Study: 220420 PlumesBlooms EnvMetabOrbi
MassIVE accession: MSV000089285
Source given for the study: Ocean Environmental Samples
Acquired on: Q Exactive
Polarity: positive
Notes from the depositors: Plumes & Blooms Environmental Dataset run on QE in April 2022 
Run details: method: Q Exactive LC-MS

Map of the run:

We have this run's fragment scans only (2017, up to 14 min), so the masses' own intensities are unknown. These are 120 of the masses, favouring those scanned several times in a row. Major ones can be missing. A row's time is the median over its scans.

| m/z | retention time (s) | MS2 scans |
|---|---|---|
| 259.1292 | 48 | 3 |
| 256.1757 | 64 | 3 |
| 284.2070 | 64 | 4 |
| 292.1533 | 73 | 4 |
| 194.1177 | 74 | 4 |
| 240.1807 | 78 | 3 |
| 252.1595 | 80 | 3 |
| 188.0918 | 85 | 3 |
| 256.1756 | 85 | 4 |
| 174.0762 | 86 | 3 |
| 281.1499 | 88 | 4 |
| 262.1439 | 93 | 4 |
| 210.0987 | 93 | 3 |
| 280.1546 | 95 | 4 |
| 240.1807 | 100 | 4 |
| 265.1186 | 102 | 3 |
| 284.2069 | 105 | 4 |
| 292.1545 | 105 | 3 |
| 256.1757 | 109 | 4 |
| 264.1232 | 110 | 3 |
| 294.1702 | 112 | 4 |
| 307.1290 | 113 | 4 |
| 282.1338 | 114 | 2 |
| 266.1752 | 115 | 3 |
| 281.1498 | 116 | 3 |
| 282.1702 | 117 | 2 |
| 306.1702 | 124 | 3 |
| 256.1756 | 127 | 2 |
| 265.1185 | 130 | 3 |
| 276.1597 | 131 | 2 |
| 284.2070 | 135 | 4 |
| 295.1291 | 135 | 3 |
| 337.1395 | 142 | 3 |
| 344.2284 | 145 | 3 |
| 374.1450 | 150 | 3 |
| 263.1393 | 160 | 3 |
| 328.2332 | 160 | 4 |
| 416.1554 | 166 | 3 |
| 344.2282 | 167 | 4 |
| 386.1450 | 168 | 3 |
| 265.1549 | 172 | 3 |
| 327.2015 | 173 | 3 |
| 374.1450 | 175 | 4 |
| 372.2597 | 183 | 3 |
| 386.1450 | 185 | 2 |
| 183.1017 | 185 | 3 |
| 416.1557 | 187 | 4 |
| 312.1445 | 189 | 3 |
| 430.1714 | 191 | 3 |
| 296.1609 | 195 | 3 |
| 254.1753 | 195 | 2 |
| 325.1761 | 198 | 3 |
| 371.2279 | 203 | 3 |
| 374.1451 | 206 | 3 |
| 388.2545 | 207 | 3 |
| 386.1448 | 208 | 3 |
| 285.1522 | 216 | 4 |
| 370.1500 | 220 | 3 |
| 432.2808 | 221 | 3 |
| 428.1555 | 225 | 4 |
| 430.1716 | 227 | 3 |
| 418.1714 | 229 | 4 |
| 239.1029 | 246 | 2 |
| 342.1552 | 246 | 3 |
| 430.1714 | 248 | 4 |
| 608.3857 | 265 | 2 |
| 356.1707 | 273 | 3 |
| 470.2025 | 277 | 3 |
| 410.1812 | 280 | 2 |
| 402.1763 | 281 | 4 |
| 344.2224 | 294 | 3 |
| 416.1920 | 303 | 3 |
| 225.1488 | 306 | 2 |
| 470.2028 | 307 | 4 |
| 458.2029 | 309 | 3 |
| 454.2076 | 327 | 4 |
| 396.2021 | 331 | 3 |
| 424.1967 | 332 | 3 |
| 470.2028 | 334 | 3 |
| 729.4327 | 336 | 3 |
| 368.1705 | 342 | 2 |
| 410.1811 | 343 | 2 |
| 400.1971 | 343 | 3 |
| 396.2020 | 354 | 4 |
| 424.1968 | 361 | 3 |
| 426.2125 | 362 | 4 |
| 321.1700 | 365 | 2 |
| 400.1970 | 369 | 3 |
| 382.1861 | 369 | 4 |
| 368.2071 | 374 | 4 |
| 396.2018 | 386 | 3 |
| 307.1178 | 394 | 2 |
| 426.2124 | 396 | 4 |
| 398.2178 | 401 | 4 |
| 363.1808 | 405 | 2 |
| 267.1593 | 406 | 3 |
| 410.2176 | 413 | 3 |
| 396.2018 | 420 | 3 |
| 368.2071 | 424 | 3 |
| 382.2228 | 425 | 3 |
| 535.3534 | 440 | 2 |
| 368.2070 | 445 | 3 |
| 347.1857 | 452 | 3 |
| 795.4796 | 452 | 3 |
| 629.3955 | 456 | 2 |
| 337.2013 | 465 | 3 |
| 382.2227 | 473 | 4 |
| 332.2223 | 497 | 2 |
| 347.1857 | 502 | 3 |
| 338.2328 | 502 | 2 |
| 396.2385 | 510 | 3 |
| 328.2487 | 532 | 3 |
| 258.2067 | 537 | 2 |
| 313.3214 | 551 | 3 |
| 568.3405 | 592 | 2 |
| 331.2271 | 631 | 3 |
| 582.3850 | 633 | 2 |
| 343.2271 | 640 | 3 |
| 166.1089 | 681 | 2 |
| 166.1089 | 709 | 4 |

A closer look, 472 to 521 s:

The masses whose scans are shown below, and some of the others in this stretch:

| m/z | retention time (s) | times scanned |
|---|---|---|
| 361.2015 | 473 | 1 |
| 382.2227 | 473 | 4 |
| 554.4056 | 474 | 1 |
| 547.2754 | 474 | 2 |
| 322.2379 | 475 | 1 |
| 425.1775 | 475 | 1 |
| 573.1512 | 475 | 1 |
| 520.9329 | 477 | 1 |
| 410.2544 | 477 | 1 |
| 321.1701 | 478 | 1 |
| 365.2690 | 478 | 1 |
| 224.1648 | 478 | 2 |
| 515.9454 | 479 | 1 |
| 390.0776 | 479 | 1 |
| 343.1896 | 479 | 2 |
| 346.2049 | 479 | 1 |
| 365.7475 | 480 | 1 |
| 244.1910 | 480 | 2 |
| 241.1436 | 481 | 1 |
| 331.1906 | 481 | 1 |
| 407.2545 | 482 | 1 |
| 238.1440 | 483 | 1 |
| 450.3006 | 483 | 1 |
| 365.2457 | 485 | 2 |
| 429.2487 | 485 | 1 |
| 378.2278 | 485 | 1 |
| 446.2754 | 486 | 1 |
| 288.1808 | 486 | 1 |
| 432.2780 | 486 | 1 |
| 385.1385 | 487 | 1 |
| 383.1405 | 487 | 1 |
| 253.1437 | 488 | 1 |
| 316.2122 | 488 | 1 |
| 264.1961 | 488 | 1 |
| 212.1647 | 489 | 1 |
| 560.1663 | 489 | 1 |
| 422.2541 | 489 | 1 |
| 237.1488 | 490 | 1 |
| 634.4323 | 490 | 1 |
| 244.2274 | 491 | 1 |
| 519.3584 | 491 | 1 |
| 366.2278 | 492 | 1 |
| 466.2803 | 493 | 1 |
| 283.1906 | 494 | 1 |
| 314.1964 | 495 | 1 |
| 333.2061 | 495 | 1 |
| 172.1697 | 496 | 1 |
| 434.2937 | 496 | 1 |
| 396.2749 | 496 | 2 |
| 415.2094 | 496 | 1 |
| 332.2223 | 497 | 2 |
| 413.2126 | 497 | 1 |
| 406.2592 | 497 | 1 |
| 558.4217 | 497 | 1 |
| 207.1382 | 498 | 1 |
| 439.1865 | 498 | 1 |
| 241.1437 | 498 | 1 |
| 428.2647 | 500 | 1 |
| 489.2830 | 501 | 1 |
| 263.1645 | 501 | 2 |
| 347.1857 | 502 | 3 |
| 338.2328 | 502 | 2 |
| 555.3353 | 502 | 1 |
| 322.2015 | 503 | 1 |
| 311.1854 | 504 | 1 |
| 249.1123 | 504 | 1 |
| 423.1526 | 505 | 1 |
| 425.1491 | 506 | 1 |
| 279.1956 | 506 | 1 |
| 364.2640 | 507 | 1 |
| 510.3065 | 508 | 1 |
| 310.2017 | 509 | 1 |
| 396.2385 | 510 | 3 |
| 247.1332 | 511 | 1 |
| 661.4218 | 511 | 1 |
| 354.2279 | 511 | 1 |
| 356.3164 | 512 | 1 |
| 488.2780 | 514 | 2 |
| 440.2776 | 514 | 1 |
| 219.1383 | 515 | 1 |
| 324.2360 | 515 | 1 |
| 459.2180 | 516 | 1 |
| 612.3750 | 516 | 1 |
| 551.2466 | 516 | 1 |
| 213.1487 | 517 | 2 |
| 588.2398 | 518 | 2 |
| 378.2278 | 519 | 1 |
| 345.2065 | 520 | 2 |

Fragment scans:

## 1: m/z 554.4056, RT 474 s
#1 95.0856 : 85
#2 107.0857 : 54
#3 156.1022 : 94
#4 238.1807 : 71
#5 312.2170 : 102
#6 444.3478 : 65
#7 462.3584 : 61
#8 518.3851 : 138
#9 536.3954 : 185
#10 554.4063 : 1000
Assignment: Likely formula C31H55NO7 ([M+H]+, ion C31H56NO7+).
Annotated peaks:
- 95.0856: C7H11+
- 107.0857: C8H11+
- 156.1022: C8H14NO2+
- 238.1807: C14H24NO2+
- 312.2170: C17H30NO4+
- 444.3478: C28H46NO3+
- 462.3584: C28H48NO4+ loss of C3H8O3
- 518.3851: C31H52NO5+ loss of 2 H2O
- 536.3954: C31H54NO6+ loss of H2O
- 554.4063: C31H56NO7+ precursor

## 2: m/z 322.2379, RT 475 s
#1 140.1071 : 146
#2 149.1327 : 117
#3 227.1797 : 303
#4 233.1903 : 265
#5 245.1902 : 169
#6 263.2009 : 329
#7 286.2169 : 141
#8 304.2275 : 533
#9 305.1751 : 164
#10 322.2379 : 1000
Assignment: Ion formula C19H32NO3+; adduct and structure open.
Annotated peaks:
- 140.1071: C8H14NO+ loss of C11H18O2
- 149.1327: C11H17+ loss of C8H15NO3
- 227.1797: C17H23+
- 233.1903: C16H25O+ loss of C3H7NO2
- 245.1902: C17H25O+ loss of C2H7NO2
- 263.2009: C17H27O2+ loss of C2H5NO
- 286.2169: C19H28NO+ loss of 2 H2O
- 304.2275: C19H30NO2+ loss of H2O
- 322.2379: C19H32NO3+ precursor

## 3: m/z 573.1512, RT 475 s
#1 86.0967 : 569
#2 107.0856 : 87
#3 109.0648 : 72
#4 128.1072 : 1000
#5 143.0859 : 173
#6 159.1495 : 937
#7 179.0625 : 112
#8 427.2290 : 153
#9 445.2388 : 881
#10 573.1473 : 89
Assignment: By mass alone: 159.1495 C8H19N2O+, 143.0859 C11H11+, 128.1072 C7H14NO+, 109.0648 C7H9O+, 107.0856 C8H11+, 86.0967 C5H12N+.

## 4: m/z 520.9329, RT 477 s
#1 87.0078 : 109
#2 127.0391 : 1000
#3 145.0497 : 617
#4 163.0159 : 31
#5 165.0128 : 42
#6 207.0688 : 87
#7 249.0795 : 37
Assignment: By mass alone: 145.0497 C6H9O4+, 127.0391 C6H7O3+, 87.0078 C3H3O3+.

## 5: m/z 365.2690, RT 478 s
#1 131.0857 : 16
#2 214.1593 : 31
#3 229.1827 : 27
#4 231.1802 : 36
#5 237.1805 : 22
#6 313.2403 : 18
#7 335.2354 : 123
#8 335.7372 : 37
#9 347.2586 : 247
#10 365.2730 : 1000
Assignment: Precursor loses H2O to 347.2586. By mass alone: 131.0857 C10H11+.

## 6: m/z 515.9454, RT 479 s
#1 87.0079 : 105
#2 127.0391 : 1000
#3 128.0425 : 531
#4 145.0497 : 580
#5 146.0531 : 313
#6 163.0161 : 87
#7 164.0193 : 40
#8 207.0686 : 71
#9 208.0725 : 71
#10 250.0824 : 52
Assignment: By mass alone: 145.0497 C6H9O4+, 127.0391 C6H7O3+, 87.0079 C3H3O3+.

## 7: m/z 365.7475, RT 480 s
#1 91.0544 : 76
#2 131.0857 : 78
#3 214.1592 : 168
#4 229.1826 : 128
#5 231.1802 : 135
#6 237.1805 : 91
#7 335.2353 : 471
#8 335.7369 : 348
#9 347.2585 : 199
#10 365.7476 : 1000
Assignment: Precursor loses CH2O to 335.7369. By mass alone: 131.0857 C10H11+, 91.0544 C7H7+.

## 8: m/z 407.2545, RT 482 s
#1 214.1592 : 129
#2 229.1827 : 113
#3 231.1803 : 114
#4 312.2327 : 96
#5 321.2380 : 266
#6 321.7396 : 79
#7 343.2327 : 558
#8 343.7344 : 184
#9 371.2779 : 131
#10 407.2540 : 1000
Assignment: Precursor loses HCl to 371.2779.

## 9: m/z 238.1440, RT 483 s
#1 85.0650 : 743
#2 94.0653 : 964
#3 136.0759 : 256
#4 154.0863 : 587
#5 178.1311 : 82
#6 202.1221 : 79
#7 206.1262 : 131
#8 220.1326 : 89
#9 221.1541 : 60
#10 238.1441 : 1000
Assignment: Ion formula C13H20NO3+; adduct and structure open.
Annotated peaks:
- 85.0650: C5H9O+ loss of C8H11NO2
- 94.0653: C6H8N+ loss of C7H12O3
- 136.0759: C8H10NO+ loss of C5H10O2
- 154.0863: C8H12NO2+ loss of C5H8O
- 202.1221: C13H16NO+ loss of 2 H2O
- 220.1326: C13H18NO2+ loss of H2O
- 238.1441: C13H20NO3+ precursor

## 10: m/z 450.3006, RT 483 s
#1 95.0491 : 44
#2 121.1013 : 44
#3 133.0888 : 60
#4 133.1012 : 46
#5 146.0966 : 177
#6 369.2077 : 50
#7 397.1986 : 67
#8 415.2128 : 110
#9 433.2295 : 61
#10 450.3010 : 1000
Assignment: By mass alone: 146.0966 C10H12N+, 133.1012 C10H13+, 121.1013 C9H13+, 95.0491 C6H7O+.

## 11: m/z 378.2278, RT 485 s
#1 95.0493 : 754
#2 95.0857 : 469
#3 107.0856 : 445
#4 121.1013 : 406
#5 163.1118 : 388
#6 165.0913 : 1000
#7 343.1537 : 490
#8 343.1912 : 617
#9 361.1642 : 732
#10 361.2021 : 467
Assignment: Likely formula C21H28O5 ([M+NH4]+, ion C21H32NO5+).
Annotated peaks:
- 95.0493: C6H7O+
- 95.0857: C7H11+
- 107.0856: C8H11+
- 121.1013: C9H13+
- 163.1118: C11H15O+
- 165.0913: C10H13O2+
- 343.1912: C21H27O4+ loss of H2O + NH3
- 361.2021: C21H29O5+ loss of NH3

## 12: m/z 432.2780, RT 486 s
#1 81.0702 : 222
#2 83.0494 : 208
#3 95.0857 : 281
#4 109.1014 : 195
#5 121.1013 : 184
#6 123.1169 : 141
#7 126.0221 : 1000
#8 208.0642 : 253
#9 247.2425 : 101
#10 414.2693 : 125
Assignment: Level 3: related to FA 20:3 amide of taurine, with +H2O (+18.0106 Da). That gives C22H42NO5S+. The scaffold is a hypothesis.
Annotated peaks:
- 81.0702: C6H9+
- 95.0857: C7H11+
- 109.1014: C8H13+
- 121.1013: C9H13+
- 123.1169: C9H15+
- 126.0221: C2H8NO3S+
- 208.0642: C7H14NO4S+

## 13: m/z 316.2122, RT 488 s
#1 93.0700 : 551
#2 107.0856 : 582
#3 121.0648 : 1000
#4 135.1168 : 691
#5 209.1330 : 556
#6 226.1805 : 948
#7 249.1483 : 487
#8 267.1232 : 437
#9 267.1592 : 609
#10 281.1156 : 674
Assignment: Ion formula C16H30NO5+; adduct and structure open.
Annotated peaks:
- 93.0700: C7H9+
- 107.0856: C8H11+
- 121.0648: C8H9O+
- 135.1168: C10H15+ loss of C6H15NO5
- 226.1805: C13H24NO2+ loss of C3H6O3
- 249.1483: C15H21O3+
- 267.1592: C15H23O4+

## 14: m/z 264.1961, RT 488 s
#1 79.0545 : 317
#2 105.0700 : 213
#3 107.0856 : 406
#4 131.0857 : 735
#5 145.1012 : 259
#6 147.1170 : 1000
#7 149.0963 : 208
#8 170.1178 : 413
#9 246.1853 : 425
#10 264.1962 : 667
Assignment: Ion formula C16H26NO2+; adduct and structure open.
Annotated peaks:
- 79.0545: C6H7+ loss of C10H19NO2
- 105.0700: C8H9+ loss of C8H17NO2
- 107.0856: C8H11+ loss of C8H15NO2
- 131.0857: C10H11+ loss of C6H15NO2
- 145.1012: C11H13+ loss of C5H13NO2
- 147.1170: C11H15+ loss of C5H11NO2
- 149.0963: C10H13O+ loss of C6H13NO
- 170.1178: C9H16NO2+ loss of C7H10
- 246.1853: C16H24NO+ loss of H2O
- 264.1962: C16H26NO2+ precursor

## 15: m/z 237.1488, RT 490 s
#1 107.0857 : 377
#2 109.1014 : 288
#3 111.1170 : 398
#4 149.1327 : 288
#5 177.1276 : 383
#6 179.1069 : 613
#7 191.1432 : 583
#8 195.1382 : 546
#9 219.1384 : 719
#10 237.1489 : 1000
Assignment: Level 3: related to the [M+H]+ ion of Valerenic acid, CC(=CC1CCC(C)C2CCC(C)=C12)C(=O)O, with +O -CH2 (+1.9793 Da). Ion C14H21O3+, neutral C14H20O3. The formula is firmer than the structure.
Annotated peaks:
- 107.0857: C8H11+ loss of C6H10O3
- 109.1014: C8H13+ loss of C6H8O3
- 149.1327: C11H17+ loss of C3H4O3
- 179.1069: C11H15O2+ loss of C3H6O
- 191.1432: C13H19O+ loss of CH2O2
- 219.1384: C14H19O2+ loss of H2O
- 237.1489: C14H21O3+ precursor

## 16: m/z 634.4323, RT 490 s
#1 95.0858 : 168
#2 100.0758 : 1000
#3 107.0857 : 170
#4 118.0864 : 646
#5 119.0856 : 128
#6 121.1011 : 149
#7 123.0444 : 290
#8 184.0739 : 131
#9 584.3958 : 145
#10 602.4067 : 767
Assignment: Likely formula C36H59NO8 ([M+H]+, ion C36H60NO8+).
Annotated peaks:
- 95.0858: C7H11+
- 100.0758: C5H10NO+
- 107.0857: C8H11+
- 118.0864: C5H12NO2+
- 119.0856: C9H11+
- 121.1011: C9H13+
- 123.0444: C7H7O2+
- 584.3958: C35H54NO6+
- 602.4067: C35H56NO7+ loss of CH4O

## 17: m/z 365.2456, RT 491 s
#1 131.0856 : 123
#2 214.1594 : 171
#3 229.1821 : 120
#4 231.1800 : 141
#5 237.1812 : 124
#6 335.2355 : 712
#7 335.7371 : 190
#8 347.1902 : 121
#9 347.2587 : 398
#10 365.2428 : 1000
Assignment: Precursor loses CH2O to 335.2355. By mass alone: 131.0856 C10H11+.

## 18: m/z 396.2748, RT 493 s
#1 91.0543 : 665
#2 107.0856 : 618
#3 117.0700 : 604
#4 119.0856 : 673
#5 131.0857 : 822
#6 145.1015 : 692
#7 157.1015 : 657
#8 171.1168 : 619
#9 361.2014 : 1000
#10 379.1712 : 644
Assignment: Likely formula C22H34O5 ([M+NH4]+, ion C22H38NO5+).
Annotated peaks:
- 91.0543: C7H7+
- 107.0856: C8H11+
- 117.0700: C9H9+
- 119.0856: C9H11+
- 131.0857: C10H11+
- 145.1015: C11H13+
- 157.1015: C12H13+
- 171.1168: C13H15+

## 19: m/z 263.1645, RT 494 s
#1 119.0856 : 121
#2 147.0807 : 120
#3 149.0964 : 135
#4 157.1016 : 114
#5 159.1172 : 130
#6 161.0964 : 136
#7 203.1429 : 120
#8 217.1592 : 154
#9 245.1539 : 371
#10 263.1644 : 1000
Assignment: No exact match. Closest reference: parthenolide, C=C1C(=O)OC2C1CCC(C)=CCCC1(C)OC21 ([M+H]+ 249.1485), shifted by +14.0157 (+CH2). Formula C16H22O3, [M+H]+. Most simply one more CH2 (methylated form or homolog), position undetermined. The scaffold is a hypothesis.
Annotated peaks:
- 119.0856: C9H11+ loss of C7H12O3
- 147.0807: C10H11O+ loss of C6H12O2
- 157.1016: C12H13+ loss of C4H10O3
- 159.1172: C12H15+ loss of C4H8O3
- 161.0964: C11H13O+ loss of C5H10O2
- 203.1429: C14H19O+ loss of C2H4O2
- 217.1592: C15H21O+ loss of CH2O2
- 245.1539: C16H21O2+ loss of H2O
- 263.1644: C16H23O3+ precursor

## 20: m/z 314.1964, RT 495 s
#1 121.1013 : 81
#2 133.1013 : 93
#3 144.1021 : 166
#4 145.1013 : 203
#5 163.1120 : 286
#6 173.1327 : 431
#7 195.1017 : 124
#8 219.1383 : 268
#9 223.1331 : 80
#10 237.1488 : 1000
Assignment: Ion formula C16H28NO5+; adduct and structure open.
Annotated peaks:
- 121.1013: C9H13+ loss of C7H15NO5
- 133.1013: C10H13+ loss of C6H15NO5
- 145.1013: C11H13+
- 163.1120: C11H15O+ loss of C5H13NO4
- 173.1327: C13H17+
- 195.1017: C11H15O3+ loss of C5H13NO2
- 219.1383: C14H19O2+
- 223.1331: C13H19O3+ loss of C3H9NO2
- 237.1488: C14H21O3+ loss of C2H7NO2

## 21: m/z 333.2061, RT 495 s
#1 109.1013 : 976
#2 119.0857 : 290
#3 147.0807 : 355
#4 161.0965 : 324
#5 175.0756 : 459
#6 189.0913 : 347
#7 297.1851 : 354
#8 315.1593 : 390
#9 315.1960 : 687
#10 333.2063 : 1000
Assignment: Ion formula C20H29O4+; adduct and structure open.
Annotated peaks:
- 109.1013: C8H13+
- 119.0857: C9H11+
- 147.0807: C10H11O+ loss of C10H18O3
- 161.0965: C11H13O+ loss of C9H16O3
- 175.0756: C11H11O2+ loss of C9H18O2
- 189.0913: C12H13O2+ loss of C8H16O2
- 297.1851: C20H25O2+ loss of 2 H2O
- 315.1960: C20H27O3+ loss of H2O
- 333.2063: C20H29O4+ precursor

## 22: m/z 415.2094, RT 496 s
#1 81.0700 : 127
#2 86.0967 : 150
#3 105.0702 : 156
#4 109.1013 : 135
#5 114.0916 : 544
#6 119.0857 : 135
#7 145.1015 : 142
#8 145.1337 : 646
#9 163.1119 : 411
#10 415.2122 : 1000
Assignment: By mass alone: 163.1119 C11H15O+, 145.1337 C7H17N2O+, 145.1015 C11H13+, 119.0857 C9H11+, 114.0916 C6H12NO+, 109.1013 C8H13+, 105.0702 C8H9+, 86.0967 C5H12N+, 81.0700 C6H9+. Tentative formulas, best first: C20H27N6O4+, score 0.12.

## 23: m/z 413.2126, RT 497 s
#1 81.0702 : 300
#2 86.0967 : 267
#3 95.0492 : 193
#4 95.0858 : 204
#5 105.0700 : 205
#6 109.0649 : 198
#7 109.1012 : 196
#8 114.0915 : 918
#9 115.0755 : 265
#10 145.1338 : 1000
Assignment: By mass alone: 145.1338 C7H17N2O+, 115.0755 C6H11O2+, 114.0915 C6H12NO+, 109.1012 C8H13+, 109.0649 C7H9O+, 105.0700 C8H9+, 95.0858 C7H11+, 95.0492 C6H7O+, 86.0967 C5H12N+, 81.0702 C6H9+. Tentative formulas, best first: C16H33N2O10+, score 0.10.

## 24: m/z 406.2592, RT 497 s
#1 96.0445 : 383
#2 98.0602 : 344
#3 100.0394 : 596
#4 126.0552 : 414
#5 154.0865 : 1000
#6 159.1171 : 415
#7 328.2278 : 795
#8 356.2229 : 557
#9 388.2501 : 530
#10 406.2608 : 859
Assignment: Ion formula C23H36NO5+; adduct and structure open.
Annotated peaks:
- 96.0445: C5H6NO+
- 98.0602: C5H8NO+
- 100.0394: C4H6NO2+
- 126.0552: C6H8NO2+
- 154.0865: C8H12NO2+
- 159.1171: C12H15+
- 328.2278: C21H30NO2+ loss of C2H6O3
- 356.2229: C22H30NO3+
- 406.2608: C23H36NO5+ precursor

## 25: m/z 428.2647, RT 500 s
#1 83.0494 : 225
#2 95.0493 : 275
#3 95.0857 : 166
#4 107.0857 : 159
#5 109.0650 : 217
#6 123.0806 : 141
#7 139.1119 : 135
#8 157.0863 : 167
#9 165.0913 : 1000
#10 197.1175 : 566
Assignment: Ion formula C22H38NO7+; adduct and structure open.
Annotated peaks:
- 83.0494: C5H7O+
- 95.0493: C6H7O+
- 95.0857: C7H11+
- 107.0857: C8H11+
- 109.0650: C7H9O+
- 123.0806: C8H11O+
- 139.1119: C9H15O+
- 157.0863: C8H13O3+
- 165.0913: C10H13O2+
- 197.1175: C11H17O3+

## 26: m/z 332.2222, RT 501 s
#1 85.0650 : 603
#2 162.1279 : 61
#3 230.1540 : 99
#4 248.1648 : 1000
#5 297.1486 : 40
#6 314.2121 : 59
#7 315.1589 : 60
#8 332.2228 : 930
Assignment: Ion formula C20H30NO3+; adduct and structure open.
Annotated peaks:
- 85.0650: C5H9O+
- 162.1279: C11H16N+ loss of C9H14O3
- 230.1540: C15H20NO+ loss of C5H10O2
- 248.1648: C15H22NO2+ loss of C5H8O
- 314.2121: C20H28NO2+ loss of H2O
- 332.2228: C20H30NO3+ precursor

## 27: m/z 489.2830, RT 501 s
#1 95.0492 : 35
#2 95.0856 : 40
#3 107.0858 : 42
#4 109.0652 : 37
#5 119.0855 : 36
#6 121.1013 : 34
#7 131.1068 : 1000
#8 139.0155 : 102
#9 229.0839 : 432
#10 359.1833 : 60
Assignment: Ion formula probably C21H46O10P+.
Annotated peaks:
- 107.0858: C8H11+
- 131.1068: C7H15O2+
- 139.0155: C3H8O4P+
- 229.0839: C7H18O6P+
- 359.1833: C14H32O8P+ loss of C7H14O2

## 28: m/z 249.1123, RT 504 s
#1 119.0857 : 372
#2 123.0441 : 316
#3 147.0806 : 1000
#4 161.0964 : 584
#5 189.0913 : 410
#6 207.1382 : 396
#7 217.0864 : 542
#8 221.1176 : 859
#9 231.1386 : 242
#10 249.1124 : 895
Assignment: Ion formula C14H17O4+; adduct and structure open.
Annotated peaks:
- 119.0857: C9H11+ loss of C5H6O4
- 123.0441: C7H7O2+ loss of C7H10O2
- 147.0806: C10H11O+ loss of C4H6O3
- 161.0964: C11H13O+ loss of C3H4O3
- 189.0913: C12H13O2+ loss of C2H4O2
- 217.0864: C13H13O3+ loss of CH4O
- 221.1176: C13H17O3+ loss of CO
- 249.1124: C14H17O4+ precursor

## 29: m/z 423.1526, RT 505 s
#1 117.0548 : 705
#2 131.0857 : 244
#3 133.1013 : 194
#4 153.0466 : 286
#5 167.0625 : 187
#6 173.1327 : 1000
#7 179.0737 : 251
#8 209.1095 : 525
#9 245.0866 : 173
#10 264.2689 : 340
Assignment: By mass alone: 173.1327 C13H17+, 133.1013 C10H13+, 131.0857 C10H11+, 117.0548 C5H9O3+.

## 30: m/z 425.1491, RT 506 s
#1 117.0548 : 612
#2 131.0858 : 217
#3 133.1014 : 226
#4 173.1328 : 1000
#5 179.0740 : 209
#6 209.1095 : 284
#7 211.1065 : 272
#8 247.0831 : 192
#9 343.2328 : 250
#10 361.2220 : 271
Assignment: By mass alone: 173.1328 C13H17+, 133.1014 C10H13+, 131.0858 C10H11+, 117.0548 C5H9O3+.

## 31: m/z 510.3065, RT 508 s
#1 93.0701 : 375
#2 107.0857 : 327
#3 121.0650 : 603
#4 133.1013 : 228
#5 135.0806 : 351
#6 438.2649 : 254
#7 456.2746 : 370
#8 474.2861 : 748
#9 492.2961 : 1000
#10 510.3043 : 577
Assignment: Ion formula C27H44NO8+; adduct and structure open.
Annotated peaks:
- 93.0701: C7H9+
- 107.0857: C8H11+
- 121.0650: C8H9O+
- 133.1013: C10H13+
- 135.0806: C9H11O+
- 438.2649: C27H36NO4+
- 456.2746: C27H38NO5+ loss of 3 H2O
- 474.2861: C27H40NO6+ loss of 2 H2O
- 492.2961: C27H42NO7+ loss of H2O
- 510.3043: C27H44NO8+ precursor

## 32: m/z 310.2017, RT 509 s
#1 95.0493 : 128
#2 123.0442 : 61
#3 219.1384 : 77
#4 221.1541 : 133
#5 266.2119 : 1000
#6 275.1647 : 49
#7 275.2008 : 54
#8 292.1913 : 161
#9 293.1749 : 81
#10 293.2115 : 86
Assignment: Ion formula C17H28NO4+; adduct and structure open.
Annotated peaks:
- 95.0493: C6H7O+
- 123.0442: C7H7O2+ loss of C10H21NO2
- 219.1384: C14H19O2+ loss of C3H9NO2
- 221.1541: C14H21O2+ loss of C3H7NO2
- 266.2119: C16H28NO2+ loss of CO2
- 275.1647: C17H23O3+ loss of H2O + NH3
- 292.1913: C17H26NO3+ loss of H2O
- 293.1749: C17H25O4+ loss of NH3

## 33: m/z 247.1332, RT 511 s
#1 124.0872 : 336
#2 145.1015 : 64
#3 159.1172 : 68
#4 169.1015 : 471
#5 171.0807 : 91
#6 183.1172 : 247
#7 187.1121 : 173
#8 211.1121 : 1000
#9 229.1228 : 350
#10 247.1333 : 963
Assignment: Ion formula C15H19O3+; adduct and structure open.
Annotated peaks:
- 145.1015: C11H13+ loss of C4H6O3
- 159.1172: C12H15+ loss of C3H4O3
- 169.1015: C13H13+ loss of C2H6O3
- 171.0807: C12H11O+ loss of C3H8O2
- 183.1172: C14H15+ loss of CH2O2 + H2O
- 187.1121: C13H15O+ loss of C2H4O2
- 211.1121: C15H15O+ loss of 2 H2O
- 229.1228: C15H17O2+ loss of H2O
- 247.1333: C15H19O3+ precursor

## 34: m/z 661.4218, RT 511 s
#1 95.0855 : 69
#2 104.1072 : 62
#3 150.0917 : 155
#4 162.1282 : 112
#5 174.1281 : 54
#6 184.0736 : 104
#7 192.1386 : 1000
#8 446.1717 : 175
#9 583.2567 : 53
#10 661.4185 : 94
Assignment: Tentative formulas, best first: C40H57N2O6+, score 0.75. If right, neutral C40H56N2O6, [M+H]+. Assuming C40H57N2O6+: assigned product ions: 192.1386 C12H18NO+, 174.1281 C12H16N+, 162.1282 C11H16N+, 150.0917 C9H12NO+, 104.1072 C5H14NO+, 95.0855 C7H11+.

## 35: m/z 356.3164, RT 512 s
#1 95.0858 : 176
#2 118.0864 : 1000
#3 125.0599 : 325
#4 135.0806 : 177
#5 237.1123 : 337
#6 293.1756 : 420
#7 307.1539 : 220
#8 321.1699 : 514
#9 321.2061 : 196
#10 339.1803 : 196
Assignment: Likely formula C21H41NO3 ([M+H]+, ion C21H42NO3+).
Annotated peaks:
- 95.0858: C7H11+
- 118.0864: C5H12NO2+
- 125.0599: C7H9O2+
- 135.0806: C9H11O+

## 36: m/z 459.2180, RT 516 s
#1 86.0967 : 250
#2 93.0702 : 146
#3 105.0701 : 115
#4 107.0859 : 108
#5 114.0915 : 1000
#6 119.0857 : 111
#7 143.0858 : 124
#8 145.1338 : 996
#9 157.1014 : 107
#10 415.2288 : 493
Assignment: Ion formula probably C23H37Cl2N2O3+.
Annotated peaks:
- 86.0967: C5H12N+
- 93.0702: C7H9+
- 105.0701: C8H9+
- 107.0859: C8H11+
- 114.0915: C6H12NO+
- 119.0857: C9H11+
- 143.0858: C11H11+
- 145.1338: C7H17N2O+
- 157.1014: C12H13+
- 415.2288: C22H37Cl2N2O+ loss of CO2

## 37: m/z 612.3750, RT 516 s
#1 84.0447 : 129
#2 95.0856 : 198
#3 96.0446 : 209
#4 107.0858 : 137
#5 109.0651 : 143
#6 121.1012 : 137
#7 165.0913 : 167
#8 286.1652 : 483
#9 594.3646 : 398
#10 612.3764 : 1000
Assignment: Ion formula C32H54NO10+; adduct and structure open.
Annotated peaks:
- 84.0447: C4H6NO+
- 95.0856: C7H11+
- 96.0446: C5H6NO+
- 107.0858: C8H11+
- 109.0651: C7H9O+
- 121.1012: C9H13+
- 165.0913: C10H13O2+
- 286.1652: C14H24NO5+
- 594.3646: C32H52NO9+ loss of H2O
- 612.3764: C32H54NO10+ precursor

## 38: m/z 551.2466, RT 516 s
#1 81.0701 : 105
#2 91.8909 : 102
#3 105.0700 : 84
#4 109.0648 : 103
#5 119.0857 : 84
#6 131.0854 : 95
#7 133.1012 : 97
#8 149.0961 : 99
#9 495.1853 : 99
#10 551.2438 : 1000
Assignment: Ion formula probably C26H40NaO11+.
Annotated peaks:
- 81.0701: C6H9+
- 105.0700: C8H9+
- 109.0648: C7H9O+
- 119.0857: C9H11+
- 131.0854: C10H11+
- 133.1012: C10H13+
- 149.0961: C10H13O+
- 495.1853: C22H32NaO11+ loss of C4H8
- 551.2438: C26H40NaO11+ precursor

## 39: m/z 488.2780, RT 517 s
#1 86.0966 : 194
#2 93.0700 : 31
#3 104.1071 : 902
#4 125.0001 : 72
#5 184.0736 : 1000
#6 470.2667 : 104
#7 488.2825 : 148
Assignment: Lipid: LPC 16:4 (C24H42NO7P, [M+H]+).
Annotated peaks:
- 86.0966: C5H12N+
- 104.1071: C5H14NO+
- 125.0001: C2H6O4P+
- 184.0736: C5H15NO4P+
- 470.2667: C24H41NO6P+ loss of H2O
- 488.2825: C24H43NO7P+ precursor

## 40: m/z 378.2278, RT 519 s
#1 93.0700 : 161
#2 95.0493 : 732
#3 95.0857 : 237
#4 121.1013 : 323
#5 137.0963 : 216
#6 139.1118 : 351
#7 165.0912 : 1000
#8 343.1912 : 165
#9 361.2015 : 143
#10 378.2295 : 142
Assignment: Ion formula C21H32NO5+; adduct and structure open.
Annotated peaks:
- 93.0700: C7H9+
- 95.0493: C6H7O+
- 95.0857: C7H11+
- 121.1013: C9H13+
- 137.0963: C9H13O+
- 139.1118: C9H15O+
- 165.0912: C10H13O2+
- 343.1912: C21H27O4+ loss of H2O + NH3
- 361.2015: C21H29O5+ loss of NH3
- 378.2295: C21H32NO5+ precursor

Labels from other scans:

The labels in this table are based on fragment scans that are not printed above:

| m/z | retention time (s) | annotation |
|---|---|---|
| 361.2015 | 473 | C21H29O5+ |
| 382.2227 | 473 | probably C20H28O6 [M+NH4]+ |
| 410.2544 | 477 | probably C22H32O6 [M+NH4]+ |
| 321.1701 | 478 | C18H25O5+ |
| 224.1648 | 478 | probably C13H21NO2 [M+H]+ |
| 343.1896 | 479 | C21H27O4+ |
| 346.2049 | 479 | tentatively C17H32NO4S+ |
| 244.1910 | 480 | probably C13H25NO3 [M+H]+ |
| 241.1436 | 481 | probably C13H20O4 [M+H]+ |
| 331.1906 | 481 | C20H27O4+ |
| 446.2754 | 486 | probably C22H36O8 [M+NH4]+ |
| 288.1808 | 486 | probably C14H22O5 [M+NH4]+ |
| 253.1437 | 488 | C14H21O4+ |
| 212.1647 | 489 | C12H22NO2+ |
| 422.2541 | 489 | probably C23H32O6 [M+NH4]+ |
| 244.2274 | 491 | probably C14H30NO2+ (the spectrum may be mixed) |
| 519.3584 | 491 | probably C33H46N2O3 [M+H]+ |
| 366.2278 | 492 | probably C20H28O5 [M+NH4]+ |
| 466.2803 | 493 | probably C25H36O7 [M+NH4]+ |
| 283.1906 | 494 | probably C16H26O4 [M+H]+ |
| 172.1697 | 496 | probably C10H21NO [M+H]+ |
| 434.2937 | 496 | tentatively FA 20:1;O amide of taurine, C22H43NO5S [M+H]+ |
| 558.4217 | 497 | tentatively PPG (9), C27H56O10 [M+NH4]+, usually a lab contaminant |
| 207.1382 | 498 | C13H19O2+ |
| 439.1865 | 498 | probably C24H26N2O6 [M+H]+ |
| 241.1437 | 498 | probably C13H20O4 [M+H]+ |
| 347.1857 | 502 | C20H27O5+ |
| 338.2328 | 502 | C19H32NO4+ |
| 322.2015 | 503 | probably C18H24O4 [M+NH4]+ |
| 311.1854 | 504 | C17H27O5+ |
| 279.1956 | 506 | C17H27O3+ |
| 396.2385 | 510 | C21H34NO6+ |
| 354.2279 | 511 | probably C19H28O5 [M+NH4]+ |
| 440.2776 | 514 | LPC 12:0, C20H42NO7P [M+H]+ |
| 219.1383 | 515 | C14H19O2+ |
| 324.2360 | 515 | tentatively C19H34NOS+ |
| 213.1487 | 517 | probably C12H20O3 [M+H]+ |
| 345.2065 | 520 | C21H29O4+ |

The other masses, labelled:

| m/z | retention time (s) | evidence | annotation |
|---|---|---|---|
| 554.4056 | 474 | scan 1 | probably C31H55NO7 [M+H]+ |
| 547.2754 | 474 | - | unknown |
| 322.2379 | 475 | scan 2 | C19H32NO3+ |
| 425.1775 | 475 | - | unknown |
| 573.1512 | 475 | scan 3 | unknown |
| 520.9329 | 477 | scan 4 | unknown |
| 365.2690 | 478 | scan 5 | unknown |
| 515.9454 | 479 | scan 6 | unknown |
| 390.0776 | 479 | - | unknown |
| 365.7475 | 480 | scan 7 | unknown |
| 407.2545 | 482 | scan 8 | unknown |
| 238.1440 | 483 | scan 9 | C13H20NO3+ |
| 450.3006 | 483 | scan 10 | unknown |
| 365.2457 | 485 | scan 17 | unknown |
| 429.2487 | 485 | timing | probably [M+H]+ of the molecule that gives 446.2754 (C22H36O8) |
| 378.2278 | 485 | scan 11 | probably C21H28O5 [M+NH4]+ |
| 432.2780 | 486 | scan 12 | C22H42NO5S+ |
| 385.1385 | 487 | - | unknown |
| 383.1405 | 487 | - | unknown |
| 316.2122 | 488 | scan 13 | C16H30NO5+ |
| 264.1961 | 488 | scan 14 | C16H26NO2+ |
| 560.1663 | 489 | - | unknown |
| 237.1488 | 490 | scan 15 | probably C14H20O3 [M+H]+ |
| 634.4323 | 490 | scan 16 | probably C36H59NO8 [M+H]+ |
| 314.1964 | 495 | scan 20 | C16H28NO5+ |
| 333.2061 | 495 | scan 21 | C20H29O4+ |
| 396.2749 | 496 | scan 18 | probably C22H34O5 [M+NH4]+ |
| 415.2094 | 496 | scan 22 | unknown |
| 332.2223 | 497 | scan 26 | C20H30NO3+ |
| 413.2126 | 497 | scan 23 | unknown |
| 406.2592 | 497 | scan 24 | C23H36NO5+ |
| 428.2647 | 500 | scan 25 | C22H38NO7+ |
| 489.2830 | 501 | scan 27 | tentatively C21H46O10P+ |
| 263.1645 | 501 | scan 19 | probably C16H22O3 [M+H]+ |
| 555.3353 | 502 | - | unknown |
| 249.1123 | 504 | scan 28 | C14H17O4+ |
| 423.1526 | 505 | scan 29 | unknown |
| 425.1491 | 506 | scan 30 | unknown |
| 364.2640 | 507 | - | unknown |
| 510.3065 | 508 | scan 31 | C27H44NO8+ |
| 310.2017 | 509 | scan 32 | C17H28NO4+ |
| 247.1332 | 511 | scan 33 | C15H19O3+ |
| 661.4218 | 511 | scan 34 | unknown |
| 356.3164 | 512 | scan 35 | probably C21H41NO3 [M+H]+ |
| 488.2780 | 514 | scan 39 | LPC 16:4, C24H42NO7P [M+H]+ |
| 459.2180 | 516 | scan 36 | tentatively C23H37Cl2N2O3+ |
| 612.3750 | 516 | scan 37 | C32H54NO10+ |
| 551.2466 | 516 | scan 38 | tentatively C26H40NaO11+ |
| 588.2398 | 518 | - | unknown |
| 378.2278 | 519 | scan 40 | C21H32NO5+ |

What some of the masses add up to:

- At 486 s, 2 masses probably come from one molecule, C22H36O8: 446.2754 [M+NH4]+ and 429.2487 [M+H]+.